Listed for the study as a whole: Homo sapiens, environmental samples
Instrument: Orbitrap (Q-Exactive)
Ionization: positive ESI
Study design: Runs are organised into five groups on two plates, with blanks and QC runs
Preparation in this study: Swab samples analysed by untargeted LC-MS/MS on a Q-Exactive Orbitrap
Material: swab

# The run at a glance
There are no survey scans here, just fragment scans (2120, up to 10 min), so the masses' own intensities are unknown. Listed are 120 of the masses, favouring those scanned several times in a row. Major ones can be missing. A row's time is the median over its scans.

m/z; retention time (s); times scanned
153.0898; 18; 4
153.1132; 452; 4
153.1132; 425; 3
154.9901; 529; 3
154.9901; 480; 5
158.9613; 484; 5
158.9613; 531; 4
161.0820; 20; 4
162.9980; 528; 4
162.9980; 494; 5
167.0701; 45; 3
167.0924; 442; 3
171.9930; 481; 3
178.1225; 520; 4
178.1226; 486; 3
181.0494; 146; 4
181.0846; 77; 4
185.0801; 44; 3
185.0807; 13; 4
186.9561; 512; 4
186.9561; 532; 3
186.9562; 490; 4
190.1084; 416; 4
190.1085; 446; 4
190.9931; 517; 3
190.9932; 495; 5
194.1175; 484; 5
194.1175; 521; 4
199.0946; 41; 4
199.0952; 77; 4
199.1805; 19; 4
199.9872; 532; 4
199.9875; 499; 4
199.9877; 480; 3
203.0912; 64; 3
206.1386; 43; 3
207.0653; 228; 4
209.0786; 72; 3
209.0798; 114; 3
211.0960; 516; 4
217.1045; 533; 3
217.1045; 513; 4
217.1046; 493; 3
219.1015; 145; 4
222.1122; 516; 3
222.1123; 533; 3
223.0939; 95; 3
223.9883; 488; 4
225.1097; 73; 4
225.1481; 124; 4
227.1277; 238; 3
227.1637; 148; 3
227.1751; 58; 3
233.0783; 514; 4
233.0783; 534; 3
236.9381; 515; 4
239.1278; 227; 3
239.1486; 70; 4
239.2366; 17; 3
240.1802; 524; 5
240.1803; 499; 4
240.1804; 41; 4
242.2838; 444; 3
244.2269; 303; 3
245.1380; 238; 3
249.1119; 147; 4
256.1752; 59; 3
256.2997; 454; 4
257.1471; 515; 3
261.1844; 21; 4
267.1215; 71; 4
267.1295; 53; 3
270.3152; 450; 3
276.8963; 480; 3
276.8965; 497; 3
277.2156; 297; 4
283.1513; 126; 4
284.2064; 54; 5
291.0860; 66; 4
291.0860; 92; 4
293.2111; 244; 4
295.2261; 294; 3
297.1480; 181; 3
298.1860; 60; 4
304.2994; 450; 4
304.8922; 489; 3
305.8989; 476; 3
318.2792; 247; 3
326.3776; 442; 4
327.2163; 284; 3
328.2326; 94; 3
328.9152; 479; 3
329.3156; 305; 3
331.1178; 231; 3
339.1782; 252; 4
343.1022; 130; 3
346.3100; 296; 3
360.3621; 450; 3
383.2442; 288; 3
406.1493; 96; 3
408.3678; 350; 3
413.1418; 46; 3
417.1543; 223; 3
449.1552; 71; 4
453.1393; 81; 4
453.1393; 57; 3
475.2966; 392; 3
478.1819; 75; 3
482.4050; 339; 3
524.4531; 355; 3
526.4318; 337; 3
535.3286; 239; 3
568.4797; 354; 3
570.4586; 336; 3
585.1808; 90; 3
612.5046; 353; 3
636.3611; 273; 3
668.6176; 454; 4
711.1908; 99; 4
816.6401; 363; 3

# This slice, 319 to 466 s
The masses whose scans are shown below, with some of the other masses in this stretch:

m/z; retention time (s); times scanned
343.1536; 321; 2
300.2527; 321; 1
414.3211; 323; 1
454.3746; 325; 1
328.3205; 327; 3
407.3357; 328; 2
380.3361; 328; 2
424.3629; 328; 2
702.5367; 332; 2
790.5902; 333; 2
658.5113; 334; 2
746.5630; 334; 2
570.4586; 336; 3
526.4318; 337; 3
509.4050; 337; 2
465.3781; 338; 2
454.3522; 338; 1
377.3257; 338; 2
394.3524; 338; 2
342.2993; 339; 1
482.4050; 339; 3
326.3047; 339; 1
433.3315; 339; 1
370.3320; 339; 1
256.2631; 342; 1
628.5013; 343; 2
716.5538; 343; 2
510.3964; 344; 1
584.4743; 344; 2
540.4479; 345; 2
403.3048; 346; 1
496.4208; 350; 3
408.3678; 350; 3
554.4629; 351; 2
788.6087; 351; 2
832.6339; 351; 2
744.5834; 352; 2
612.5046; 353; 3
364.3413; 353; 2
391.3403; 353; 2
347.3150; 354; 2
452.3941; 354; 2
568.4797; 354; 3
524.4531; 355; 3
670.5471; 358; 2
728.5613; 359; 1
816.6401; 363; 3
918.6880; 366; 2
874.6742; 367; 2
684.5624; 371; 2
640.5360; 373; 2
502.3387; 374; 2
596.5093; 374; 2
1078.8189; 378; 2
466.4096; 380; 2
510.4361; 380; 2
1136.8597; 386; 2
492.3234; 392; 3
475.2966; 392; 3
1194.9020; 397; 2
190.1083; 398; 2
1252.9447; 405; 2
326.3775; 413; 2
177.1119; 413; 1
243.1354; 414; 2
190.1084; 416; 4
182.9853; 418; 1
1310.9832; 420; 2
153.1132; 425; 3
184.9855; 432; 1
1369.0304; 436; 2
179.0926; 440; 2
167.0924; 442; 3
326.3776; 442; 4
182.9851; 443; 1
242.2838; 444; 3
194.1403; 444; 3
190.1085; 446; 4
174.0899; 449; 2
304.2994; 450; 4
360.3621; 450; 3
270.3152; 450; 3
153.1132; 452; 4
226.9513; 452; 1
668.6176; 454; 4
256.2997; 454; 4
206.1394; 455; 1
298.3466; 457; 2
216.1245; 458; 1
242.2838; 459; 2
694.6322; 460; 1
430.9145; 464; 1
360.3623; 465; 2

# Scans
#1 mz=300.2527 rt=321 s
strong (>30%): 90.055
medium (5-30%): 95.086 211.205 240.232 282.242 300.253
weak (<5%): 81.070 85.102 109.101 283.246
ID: Ion C17H34NO3+, likely [M+H]+ of C17H33NO3; structure open. Class: Carboxylic acids and derivatives.
Chance of each structure for C17H33NO3 [M+H]+: 3-(tetradecanoylamino)propanoic acid, CCCCCCCCCCCCCC(=O)NCCC(=O)O, p=38% | something else, p=62%
Peaks: 81.070: C6H9+ | 85.102: C6H13+ | 90.055: C3H8NO2+ | 95.086: C7H11+ | 109.101: C8H13+ loss of C9H21NO3 | 211.205: C14H27O+ loss of C3H7NO2 | 240.232: C15H30NO+ loss of C2H4O2 | 282.242: C17H32NO2+ loss of H2O | 300.253: C17H34NO3+ precursor

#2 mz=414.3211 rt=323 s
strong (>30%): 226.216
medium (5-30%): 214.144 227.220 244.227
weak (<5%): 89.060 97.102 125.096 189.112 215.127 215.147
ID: Ion C23H44NO5+, likely [M+H]+ of C23H43NO5; structure open. Class: Fatty Acyls.
Chance of each structure for C23H43NO5 [M+H]+: CCCCCCCCCCCC(=O)NCCOC(=O)CCCCCCCC(=O)O (in silico), p=13% | something else, p=87%
Peaks: 97.102: C7H13+ | 125.096: C8H13O+ | 214.144: C11H20NO3+ | 226.216: C14H28NO+ loss of C9H16O4 | 244.227: C14H30NO2+ loss of C9H14O3

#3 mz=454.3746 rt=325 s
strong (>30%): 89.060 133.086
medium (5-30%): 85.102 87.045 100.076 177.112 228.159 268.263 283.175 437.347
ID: Ion formula C23H52NO7+; adduct and structure open. Class: Organooxygen compounds.
Peaks: 85.102: C6H13+ | 87.045: C4H7O2+ | 89.060: C4H9O2+ | 177.112: C8H17O4+ | 228.159: C12H22NO3+ | 283.175: C12H27O7+ loss of C11H25N | 437.347: C23H49O7+ loss of NH3

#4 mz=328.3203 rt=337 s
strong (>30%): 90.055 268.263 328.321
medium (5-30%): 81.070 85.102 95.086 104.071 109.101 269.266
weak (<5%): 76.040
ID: Ion formula C20H42NO2+; adduct and structure open.
Peaks: 76.040: C2H6NO2+ | 81.070: C6H9+ | 85.102: C6H13+ | 90.055: C3H8NO2+ | 95.086: C7H11+ | 104.071: C4H10NO2+ | 109.101: C8H13+ | 268.263: C17H34NO+ loss of C3H8O | 328.321: C20H42NO2+ precursor

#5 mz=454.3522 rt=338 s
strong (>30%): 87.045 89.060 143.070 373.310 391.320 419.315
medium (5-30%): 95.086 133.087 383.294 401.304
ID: Ion C26H48NO5+, likely [M+NH4]+ of C26H44O5; structure open.
Chance of each structure for C26H44O5 [M+NH4]+: CCCCCCCCC=CCCCCCCCC=C1CC(CO)(COC(C)=O)OC1=O, p=7% | stolonic acid B, CCCCC=CC=CCCCCCCCCC1CCC(C2CCC(CC(=O)O)OO2)O1, p=7% | something else, p=86%
Peaks: 87.045: C4H7O2+ | 95.086: C7H11+ | 143.070: C7H11O3+ | 373.310: C25H41O2+ | 383.294: C26H39O2+ | 391.320: C25H43O3+ loss of CH5NO2 | 401.304: C26H41O3+ loss of 2 H2O + NH3 | 419.315: C26H43O4+ loss of H2O + NH3

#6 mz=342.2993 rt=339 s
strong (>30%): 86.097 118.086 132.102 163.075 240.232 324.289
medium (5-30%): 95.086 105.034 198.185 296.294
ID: Likely Leu-C14:0, CCCCCCCCCCCCCC(=O)NC(CC(C)C)C(=O)O or a close isomer (C20H39NO3, [M+H]+). Class: Carboxylic acids and derivatives.
Peaks: 86.097: C5H12N+ | 95.086: C7H11+ | 105.034: C7H5O+ | 118.086: C5H12NO2+ | 132.102: C6H14NO2+ | 198.185: C12H24NO+ loss of C8H16O2 | 240.232: C15H30NO+ loss of C5H10O2 | 296.294: C19H38NO+ loss of CH2O2 | 324.289: C20H38NO2+ loss of H2O

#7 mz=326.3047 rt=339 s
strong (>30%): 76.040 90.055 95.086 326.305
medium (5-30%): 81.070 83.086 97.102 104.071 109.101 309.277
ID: Ion formula C20H40NO2+; adduct and structure open.
Peaks: 76.040: C2H6NO2+ | 81.070: C6H9+ | 83.086: C6H11+ | 90.055: C3H8NO2+ | 95.086: C7H11+ | 97.102: C7H13+ | 104.071: C4H10NO2+ | 109.101: C8H13+ | 326.305: C20H40NO2+ precursor

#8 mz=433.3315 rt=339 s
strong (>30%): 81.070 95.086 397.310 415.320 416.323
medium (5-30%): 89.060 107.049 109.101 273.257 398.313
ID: Ion formula C27H45O4+; adduct and structure open. Class: Steroids and steroid derivatives.
Peaks: 81.070: C6H9+ | 95.086: C7H11+ | 107.049: C7H7O+ | 109.101: C8H13+ | 273.257: C20H33+ loss of C7H12O4 | 397.310: C27H41O2+ loss of 2 H2O | 415.320: C27H43O3+ loss of H2O

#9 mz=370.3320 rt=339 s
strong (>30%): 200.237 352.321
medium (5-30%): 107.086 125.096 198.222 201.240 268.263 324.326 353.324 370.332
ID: Ion C22H44NO3+, likely [M+H]+ of C22H43NO3; structure open.
Peaks: 107.086: C8H11+ | 125.096: C8H13O+ | 198.222: C13H28N+ loss of C9H16O3 | 200.237: C13H30N+ loss of C9H14O3 | 268.263: C17H34NO+ loss of C5H10O2 | 324.326: C21H42NO+ loss of CH2O2 | 352.321: C22H42NO2+ loss of H2O | 370.332: C22H44NO3+ precursor

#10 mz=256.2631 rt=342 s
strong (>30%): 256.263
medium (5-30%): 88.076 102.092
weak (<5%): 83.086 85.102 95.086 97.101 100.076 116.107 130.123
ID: C16H33NO, [M+H]+: Palmitamide or an isomer (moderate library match). CCCCCCCCCCCCCCCC(N)=O The spectrum does not place double bonds or branches.
Peaks: 83.086: C6H11+ loss of C10H23NO | 85.102: C6H13+ loss of C10H21NO | 88.076: C4H10NO+ loss of C12H24 | 95.086: C7H11+ | 97.101: C7H13+ loss of C9H21NO | 100.076: C5H10NO+ loss of C11H24 | 102.092: C5H12NO+ loss of C11H22 | 116.107: C6H14NO+ loss of C10H20 | 130.123: C7H16NO+ loss of C9H18 | 256.263: C16H34NO+ precursor

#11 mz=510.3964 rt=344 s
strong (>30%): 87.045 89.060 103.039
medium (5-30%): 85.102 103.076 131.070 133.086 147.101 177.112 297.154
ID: Ion C26H56NO8+, likely [M+NH4]+ of C26H52O8; structure open.
Chance of each structure for C26H52O8 [M+NH4]+: CCCCCCCCCCCCCCOCCOCCOCCOCCOCCOCC(=O)O, p=13% | something else, p=87%
Peaks: 85.102: C6H13+ | 87.045: C4H7O2+ | 89.060: C4H9O2+ | 103.039: C4H7O3+ | 103.076: C5H11O2+ | 131.070: C6H11O3+ | 147.101: C7H15O3+ | 177.112: C8H17O4+ | 297.154: C12H25O8+

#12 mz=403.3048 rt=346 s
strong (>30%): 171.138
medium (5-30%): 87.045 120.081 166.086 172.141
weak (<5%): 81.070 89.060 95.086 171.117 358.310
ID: Formula candidates: C22H43O6+ 0.49. Small ions: 120.081 C8H10N+, 87.045 C4H7O2+. Often a marker: 120.081 (phenylalanine immonium); isomers are possible.

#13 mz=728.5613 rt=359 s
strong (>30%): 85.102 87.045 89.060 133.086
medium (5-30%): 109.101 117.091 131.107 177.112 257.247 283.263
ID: Ion formula probably C38H79O12+. What was isolated is the M+1 isotope of that ion.

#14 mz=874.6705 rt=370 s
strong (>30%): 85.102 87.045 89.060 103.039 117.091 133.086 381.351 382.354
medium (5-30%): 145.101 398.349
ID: Small ions: 145.101 C11H13+, 117.091 C6H13O2+, 103.039 C4H7O3+, 89.060 C4H9O2+, 87.045 C4H7O2+, 85.102 C6H13+. Often a marker: 89.060 (polyethylene glycol unit); isomers are possible.

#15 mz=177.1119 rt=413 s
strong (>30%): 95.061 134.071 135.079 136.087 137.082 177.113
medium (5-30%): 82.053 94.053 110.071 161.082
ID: Small ions: 137.082 C6H9N4+, 134.071 C7H8N3+, 110.071 C5H8N3+, 95.061 C5H7N2+. Often a marker: 110.071 (histidine immonium); isomers are possible.

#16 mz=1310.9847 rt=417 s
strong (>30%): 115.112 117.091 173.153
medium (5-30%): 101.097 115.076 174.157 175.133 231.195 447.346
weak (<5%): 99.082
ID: Small ions: 117.091 C6H13O2+, 115.112 C7H15O+, 115.076 C6H11O2+, 101.097 C6H13O+.

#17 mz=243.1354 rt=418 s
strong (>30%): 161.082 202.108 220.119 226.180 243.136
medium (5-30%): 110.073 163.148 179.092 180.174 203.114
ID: Ion formula C12H15N6+; adduct and structure open. Another ion of the same compound would help confirm this.

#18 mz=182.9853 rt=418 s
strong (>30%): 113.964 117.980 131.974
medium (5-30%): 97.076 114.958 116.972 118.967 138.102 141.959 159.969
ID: Reads as inorganic or metal-containing ion.

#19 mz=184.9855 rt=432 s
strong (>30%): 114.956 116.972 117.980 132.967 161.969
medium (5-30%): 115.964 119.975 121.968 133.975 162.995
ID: Reads as inorganic or metal-containing ion.

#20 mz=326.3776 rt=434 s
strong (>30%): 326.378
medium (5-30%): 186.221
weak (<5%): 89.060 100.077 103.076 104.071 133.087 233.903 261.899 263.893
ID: Ion formula probably C22H48N+.

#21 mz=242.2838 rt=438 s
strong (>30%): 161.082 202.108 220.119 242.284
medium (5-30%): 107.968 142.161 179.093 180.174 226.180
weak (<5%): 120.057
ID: Ion formula probably C16H36N+. Much of the strong signal is not assigned to this ion.

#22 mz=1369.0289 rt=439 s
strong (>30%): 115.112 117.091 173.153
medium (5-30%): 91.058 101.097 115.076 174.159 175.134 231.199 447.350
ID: Small ions: 117.091 C6H13O2+, 115.112 C7H15O+.

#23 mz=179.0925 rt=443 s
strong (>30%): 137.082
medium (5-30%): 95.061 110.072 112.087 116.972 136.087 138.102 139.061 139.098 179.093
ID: Ion C8H11N4O+, likely [M+H]+ of C8H10N4O; structure open.
Peaks: 95.061: C5H7N2+ loss of C3H4N2O | 110.072: C5H8N3+ loss of C3H3NO | 112.087: C5H10N3+ loss of C3HNO | 136.087: C7H10N3+ loss of HNCO | 137.082: C6H9N4+ loss of C2H2O | 139.061: C5H7N4O+ loss of C3H4 | 179.093: C8H11N4O+ precursor

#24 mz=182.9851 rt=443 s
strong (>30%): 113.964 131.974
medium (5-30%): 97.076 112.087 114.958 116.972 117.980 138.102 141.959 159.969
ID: Reads as inorganic or metal-containing ion.

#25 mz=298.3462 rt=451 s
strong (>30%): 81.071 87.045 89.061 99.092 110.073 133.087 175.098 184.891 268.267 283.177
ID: No annotation.

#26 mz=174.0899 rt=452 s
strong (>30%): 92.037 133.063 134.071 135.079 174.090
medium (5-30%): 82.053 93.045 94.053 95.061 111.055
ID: Small ions: 134.071 C7H8N3+, 95.061 C5H7N2+.

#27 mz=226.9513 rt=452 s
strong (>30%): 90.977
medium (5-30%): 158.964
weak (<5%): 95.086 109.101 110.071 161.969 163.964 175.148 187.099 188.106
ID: Reads as salt cluster ion.

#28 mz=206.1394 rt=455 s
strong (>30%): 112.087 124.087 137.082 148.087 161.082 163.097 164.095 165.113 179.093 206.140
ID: Ion formula probably C10H16N5+.
Peaks: 112.087: C5H10N3+ loss of C5H6N2 | 124.087: C6H10N3+ loss of C4H6N2 | 137.082: C6H9N4+ loss of C4H7N | 148.087: C8H10N3+ loss of C2H6N2 | 161.082: C8H9N4+ loss of C2H7N | 163.097: C8H11N4+ loss of C2H5N | 165.113: C8H13N4+ loss of C2H3N | 206.140: C10H16N5+ precursor

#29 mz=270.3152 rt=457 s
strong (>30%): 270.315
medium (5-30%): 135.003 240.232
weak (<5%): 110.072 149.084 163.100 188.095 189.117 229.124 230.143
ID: Ion formula probably C18H40N+. This scan alone may not settle the call.

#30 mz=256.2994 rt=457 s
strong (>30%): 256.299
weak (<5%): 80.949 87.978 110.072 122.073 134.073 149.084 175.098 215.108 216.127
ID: Unknown.

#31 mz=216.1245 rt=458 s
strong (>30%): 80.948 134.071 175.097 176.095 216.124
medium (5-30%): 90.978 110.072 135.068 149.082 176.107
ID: Ion formula C11H14N5+; adduct and structure open. Another ion of the same compound would help confirm this.

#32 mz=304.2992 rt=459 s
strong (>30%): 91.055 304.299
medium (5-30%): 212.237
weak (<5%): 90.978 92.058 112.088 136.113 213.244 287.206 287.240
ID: Ion formula C21H38N+; adduct and structure open. This scan alone may not settle the call.
Peaks: 91.055: C7H7+ | 136.113: C9H14N+ loss of C12H24 | 212.237: C14H30N+ loss of C7H8 | 304.299: C21H38N+ precursor

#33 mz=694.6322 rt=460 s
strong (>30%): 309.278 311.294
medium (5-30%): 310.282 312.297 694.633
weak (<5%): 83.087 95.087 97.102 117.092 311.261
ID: Ion formula probably C43H84NO5+.
Chance of each structure for C43H84NO5 [M]+: CCCCCCCCC=CCCCCCCCC(=O)OCC[N+](C)(CCO)CCOC(=O)CCCCCCCCCCCCCCCCC, p=48% | something else, p=52%
Peaks: 309.278: C20H37O2+ | 311.294: C20H39O2+ | 694.633: C43H84NO5+ precursor

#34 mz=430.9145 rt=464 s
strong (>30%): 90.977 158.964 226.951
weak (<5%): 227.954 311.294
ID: Reads as salt cluster ion.

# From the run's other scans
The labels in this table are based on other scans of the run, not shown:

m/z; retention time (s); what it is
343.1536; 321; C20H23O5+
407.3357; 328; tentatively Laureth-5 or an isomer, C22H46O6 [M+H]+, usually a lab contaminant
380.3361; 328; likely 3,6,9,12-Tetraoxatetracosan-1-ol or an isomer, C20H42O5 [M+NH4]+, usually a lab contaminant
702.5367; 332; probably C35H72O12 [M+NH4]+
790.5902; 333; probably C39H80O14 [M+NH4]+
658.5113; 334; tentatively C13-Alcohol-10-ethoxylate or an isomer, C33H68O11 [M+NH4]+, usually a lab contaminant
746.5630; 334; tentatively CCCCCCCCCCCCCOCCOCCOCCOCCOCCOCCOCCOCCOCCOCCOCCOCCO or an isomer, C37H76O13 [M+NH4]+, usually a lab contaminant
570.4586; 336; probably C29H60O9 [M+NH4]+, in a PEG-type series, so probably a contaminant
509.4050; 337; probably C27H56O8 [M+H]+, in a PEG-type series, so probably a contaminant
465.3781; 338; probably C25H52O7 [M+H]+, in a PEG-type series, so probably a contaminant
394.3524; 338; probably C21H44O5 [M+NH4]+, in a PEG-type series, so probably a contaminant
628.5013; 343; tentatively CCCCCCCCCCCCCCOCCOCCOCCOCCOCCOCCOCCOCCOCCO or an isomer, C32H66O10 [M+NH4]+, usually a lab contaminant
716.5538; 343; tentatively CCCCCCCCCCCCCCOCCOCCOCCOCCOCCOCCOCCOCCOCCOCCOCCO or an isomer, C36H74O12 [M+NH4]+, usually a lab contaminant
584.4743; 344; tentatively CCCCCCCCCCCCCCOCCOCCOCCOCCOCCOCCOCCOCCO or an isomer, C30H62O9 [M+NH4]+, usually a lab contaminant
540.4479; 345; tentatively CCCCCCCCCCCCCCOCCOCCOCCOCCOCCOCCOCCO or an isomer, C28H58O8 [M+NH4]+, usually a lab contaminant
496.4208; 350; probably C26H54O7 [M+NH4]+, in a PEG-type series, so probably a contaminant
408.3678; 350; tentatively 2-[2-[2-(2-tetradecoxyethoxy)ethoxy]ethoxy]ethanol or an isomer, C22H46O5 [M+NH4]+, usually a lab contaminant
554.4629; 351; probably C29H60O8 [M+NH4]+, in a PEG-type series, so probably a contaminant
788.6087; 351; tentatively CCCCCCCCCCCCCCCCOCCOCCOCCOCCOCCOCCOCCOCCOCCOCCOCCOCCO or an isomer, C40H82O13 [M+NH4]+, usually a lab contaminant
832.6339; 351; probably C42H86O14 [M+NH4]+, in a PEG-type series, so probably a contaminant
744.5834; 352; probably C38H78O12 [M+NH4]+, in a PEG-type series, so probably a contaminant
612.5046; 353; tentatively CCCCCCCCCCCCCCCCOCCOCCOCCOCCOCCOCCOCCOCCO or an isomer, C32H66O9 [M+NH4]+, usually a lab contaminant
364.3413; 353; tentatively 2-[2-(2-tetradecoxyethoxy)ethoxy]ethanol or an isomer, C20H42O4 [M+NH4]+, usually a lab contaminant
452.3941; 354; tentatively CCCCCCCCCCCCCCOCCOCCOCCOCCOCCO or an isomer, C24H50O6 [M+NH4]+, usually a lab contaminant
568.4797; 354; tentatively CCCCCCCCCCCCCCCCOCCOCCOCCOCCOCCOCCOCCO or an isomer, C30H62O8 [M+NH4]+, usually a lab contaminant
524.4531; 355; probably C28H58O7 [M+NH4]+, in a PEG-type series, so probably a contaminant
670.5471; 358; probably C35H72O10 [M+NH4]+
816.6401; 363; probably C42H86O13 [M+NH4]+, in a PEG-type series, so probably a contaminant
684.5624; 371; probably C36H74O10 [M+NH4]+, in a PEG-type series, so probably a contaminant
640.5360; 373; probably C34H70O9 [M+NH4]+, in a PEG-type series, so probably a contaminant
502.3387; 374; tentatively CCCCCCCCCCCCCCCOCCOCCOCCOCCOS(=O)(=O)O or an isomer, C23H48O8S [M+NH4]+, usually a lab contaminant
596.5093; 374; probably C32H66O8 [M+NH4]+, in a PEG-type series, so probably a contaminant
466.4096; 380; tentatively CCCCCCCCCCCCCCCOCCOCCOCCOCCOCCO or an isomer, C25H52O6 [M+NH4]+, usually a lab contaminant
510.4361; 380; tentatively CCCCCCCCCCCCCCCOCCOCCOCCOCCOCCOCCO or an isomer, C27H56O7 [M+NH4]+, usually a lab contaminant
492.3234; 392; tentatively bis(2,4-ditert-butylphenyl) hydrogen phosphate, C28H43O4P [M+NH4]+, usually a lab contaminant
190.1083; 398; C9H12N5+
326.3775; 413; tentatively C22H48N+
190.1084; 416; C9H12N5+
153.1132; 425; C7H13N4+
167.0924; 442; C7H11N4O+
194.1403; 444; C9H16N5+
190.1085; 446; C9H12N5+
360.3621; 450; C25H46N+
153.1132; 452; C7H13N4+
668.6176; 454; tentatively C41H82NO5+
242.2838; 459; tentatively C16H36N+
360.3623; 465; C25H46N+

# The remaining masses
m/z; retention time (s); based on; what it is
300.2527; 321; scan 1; probably C17H33NO3 [M+H]+
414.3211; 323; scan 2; probably C23H43NO5 [M+H]+, in a PEG-type series, so probably a contaminant
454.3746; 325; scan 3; C23H52NO7+
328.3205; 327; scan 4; C20H42NO2+
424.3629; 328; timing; probably [M+NH4]+ of the molecule that gives 407.3357 (tentatively Laureth-5 or an isomer), usually a lab contaminant
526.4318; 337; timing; probably [M+NH4]+ of the molecule that gives 509.4050 (C27H56O8), in a PEG-type series, so probably a contaminant
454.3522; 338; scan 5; probably C26H44O5 [M+NH4]+
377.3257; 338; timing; probably [M+H]+ of the molecule that gives 394.3524 (C21H44O5), in a PEG-type series, so probably a contaminant
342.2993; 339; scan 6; likely Leu-C14:0 or an isomer, C20H39NO3 [M+H]+
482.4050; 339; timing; probably [M+NH4]+ of the molecule that gives 465.3781 (C25H52O7), in a PEG-type series, so probably a contaminant
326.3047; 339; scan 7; C20H40NO2+
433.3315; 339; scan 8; C27H45O4+
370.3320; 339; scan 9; probably C22H43NO3 [M+H]+
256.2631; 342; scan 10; tentatively Palmitamide or an isomer, C16H33NO [M+H]+, usually a lab contaminant
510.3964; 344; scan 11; probably C26H52O8 [M+NH4]+
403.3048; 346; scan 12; not assigned
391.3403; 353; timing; probably [M+H]+ of the molecule that gives 408.3678 (C22H46O5), usually a lab contaminant
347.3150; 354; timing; probably [M+H]+ of the molecule that gives 364.3413 (tentatively 2-[2-(2-tetradecoxyethoxy)ethoxy]ethanol or an isomer), usually a lab contaminant
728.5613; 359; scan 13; perhaps an isotope peak of C38H79O12+
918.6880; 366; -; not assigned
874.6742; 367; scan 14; not assigned
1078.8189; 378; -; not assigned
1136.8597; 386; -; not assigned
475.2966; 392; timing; probably [M+H]+ of the molecule that gives 492.3234 (C28H43O4P), usually a lab contaminant
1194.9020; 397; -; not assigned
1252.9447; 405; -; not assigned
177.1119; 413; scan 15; not assigned
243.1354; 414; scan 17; probably C12H15N6+
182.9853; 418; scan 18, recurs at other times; probably an inorganic or metal-containing ion (perhaps background, or a peak's tail)
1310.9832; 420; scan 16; not assigned
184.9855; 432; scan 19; probably an inorganic or metal-containing ion
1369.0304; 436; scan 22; not assigned
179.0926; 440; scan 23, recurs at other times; probably C8H10N4O [M+H]+ (perhaps background, or a peak's tail)
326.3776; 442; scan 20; tentatively C22H48N+
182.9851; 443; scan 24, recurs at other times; probably an inorganic or metal-containing ion (perhaps background, or a peak's tail)
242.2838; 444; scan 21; tentatively C16H36N+ (the spectrum may be mixed)
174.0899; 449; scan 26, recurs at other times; not assigned (perhaps background, or a peak's tail)
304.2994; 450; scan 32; probably C21H38N+
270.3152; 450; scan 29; tentatively C18H40N+
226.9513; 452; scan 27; probably a salt cluster ion
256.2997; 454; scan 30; not assigned
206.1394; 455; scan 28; tentatively C10H16N5+
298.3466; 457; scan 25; not assigned
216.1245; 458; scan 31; probably C11H14N5+
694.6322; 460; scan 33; tentatively C43H84NO5+
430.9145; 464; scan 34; probably a salt cluster ion

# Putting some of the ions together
- At 328 s, 2 masses probably come from one molecule, tentatively Laureth-5 or an isomer (C22H46O6), usually a lab contaminant: 407.3357 [M+H]+ and 424.3629 [M+NH4]+.
- At 337 s, 2 masses probably come from one molecule, C27H56O8, in a PEG-type series, so probably a contaminant: 509.4050 [M+H]+ and 526.4318 [M+NH4]+.
- At 338 s, 2 masses probably come from one molecule, C25H52O7, in a PEG-type series, so probably a contaminant: 465.3781 [M+H]+ and 482.4050 [M+NH4]+.
- At 338 s, 2 masses probably come from one molecule, C21H44O5, in a PEG-type series, so probably a contaminant: 394.3524 [M+NH4]+ and 377.3257 [M+H]+.
- At 350 s, 2 masses probably come from one molecule, tentatively 2-[2-[2-(2-tetradecoxyethoxy)ethoxy]ethoxy]ethanol or an isomer (C22H46O5), usually a lab contaminant: 408.3678 [M+NH4]+ and 391.3403 [M+H]+.
- At 353 s, 2 masses probably come from one molecule, tentatively 2-[2-(2-tetradecoxyethoxy)ethoxy]ethanol or an isomer (C20H42O4), usually a lab contaminant: 364.3413 [M+NH4]+ and 347.3150 [M+H]+.
- At 392 s, 2 masses probably come from one molecule, tentatively bis(2,4-ditert-butylphenyl) hydrogen phosphate (C28H43O4P), usually a lab contaminant: 492.3234 [M+NH4]+ and 475.2966 [M+H]+.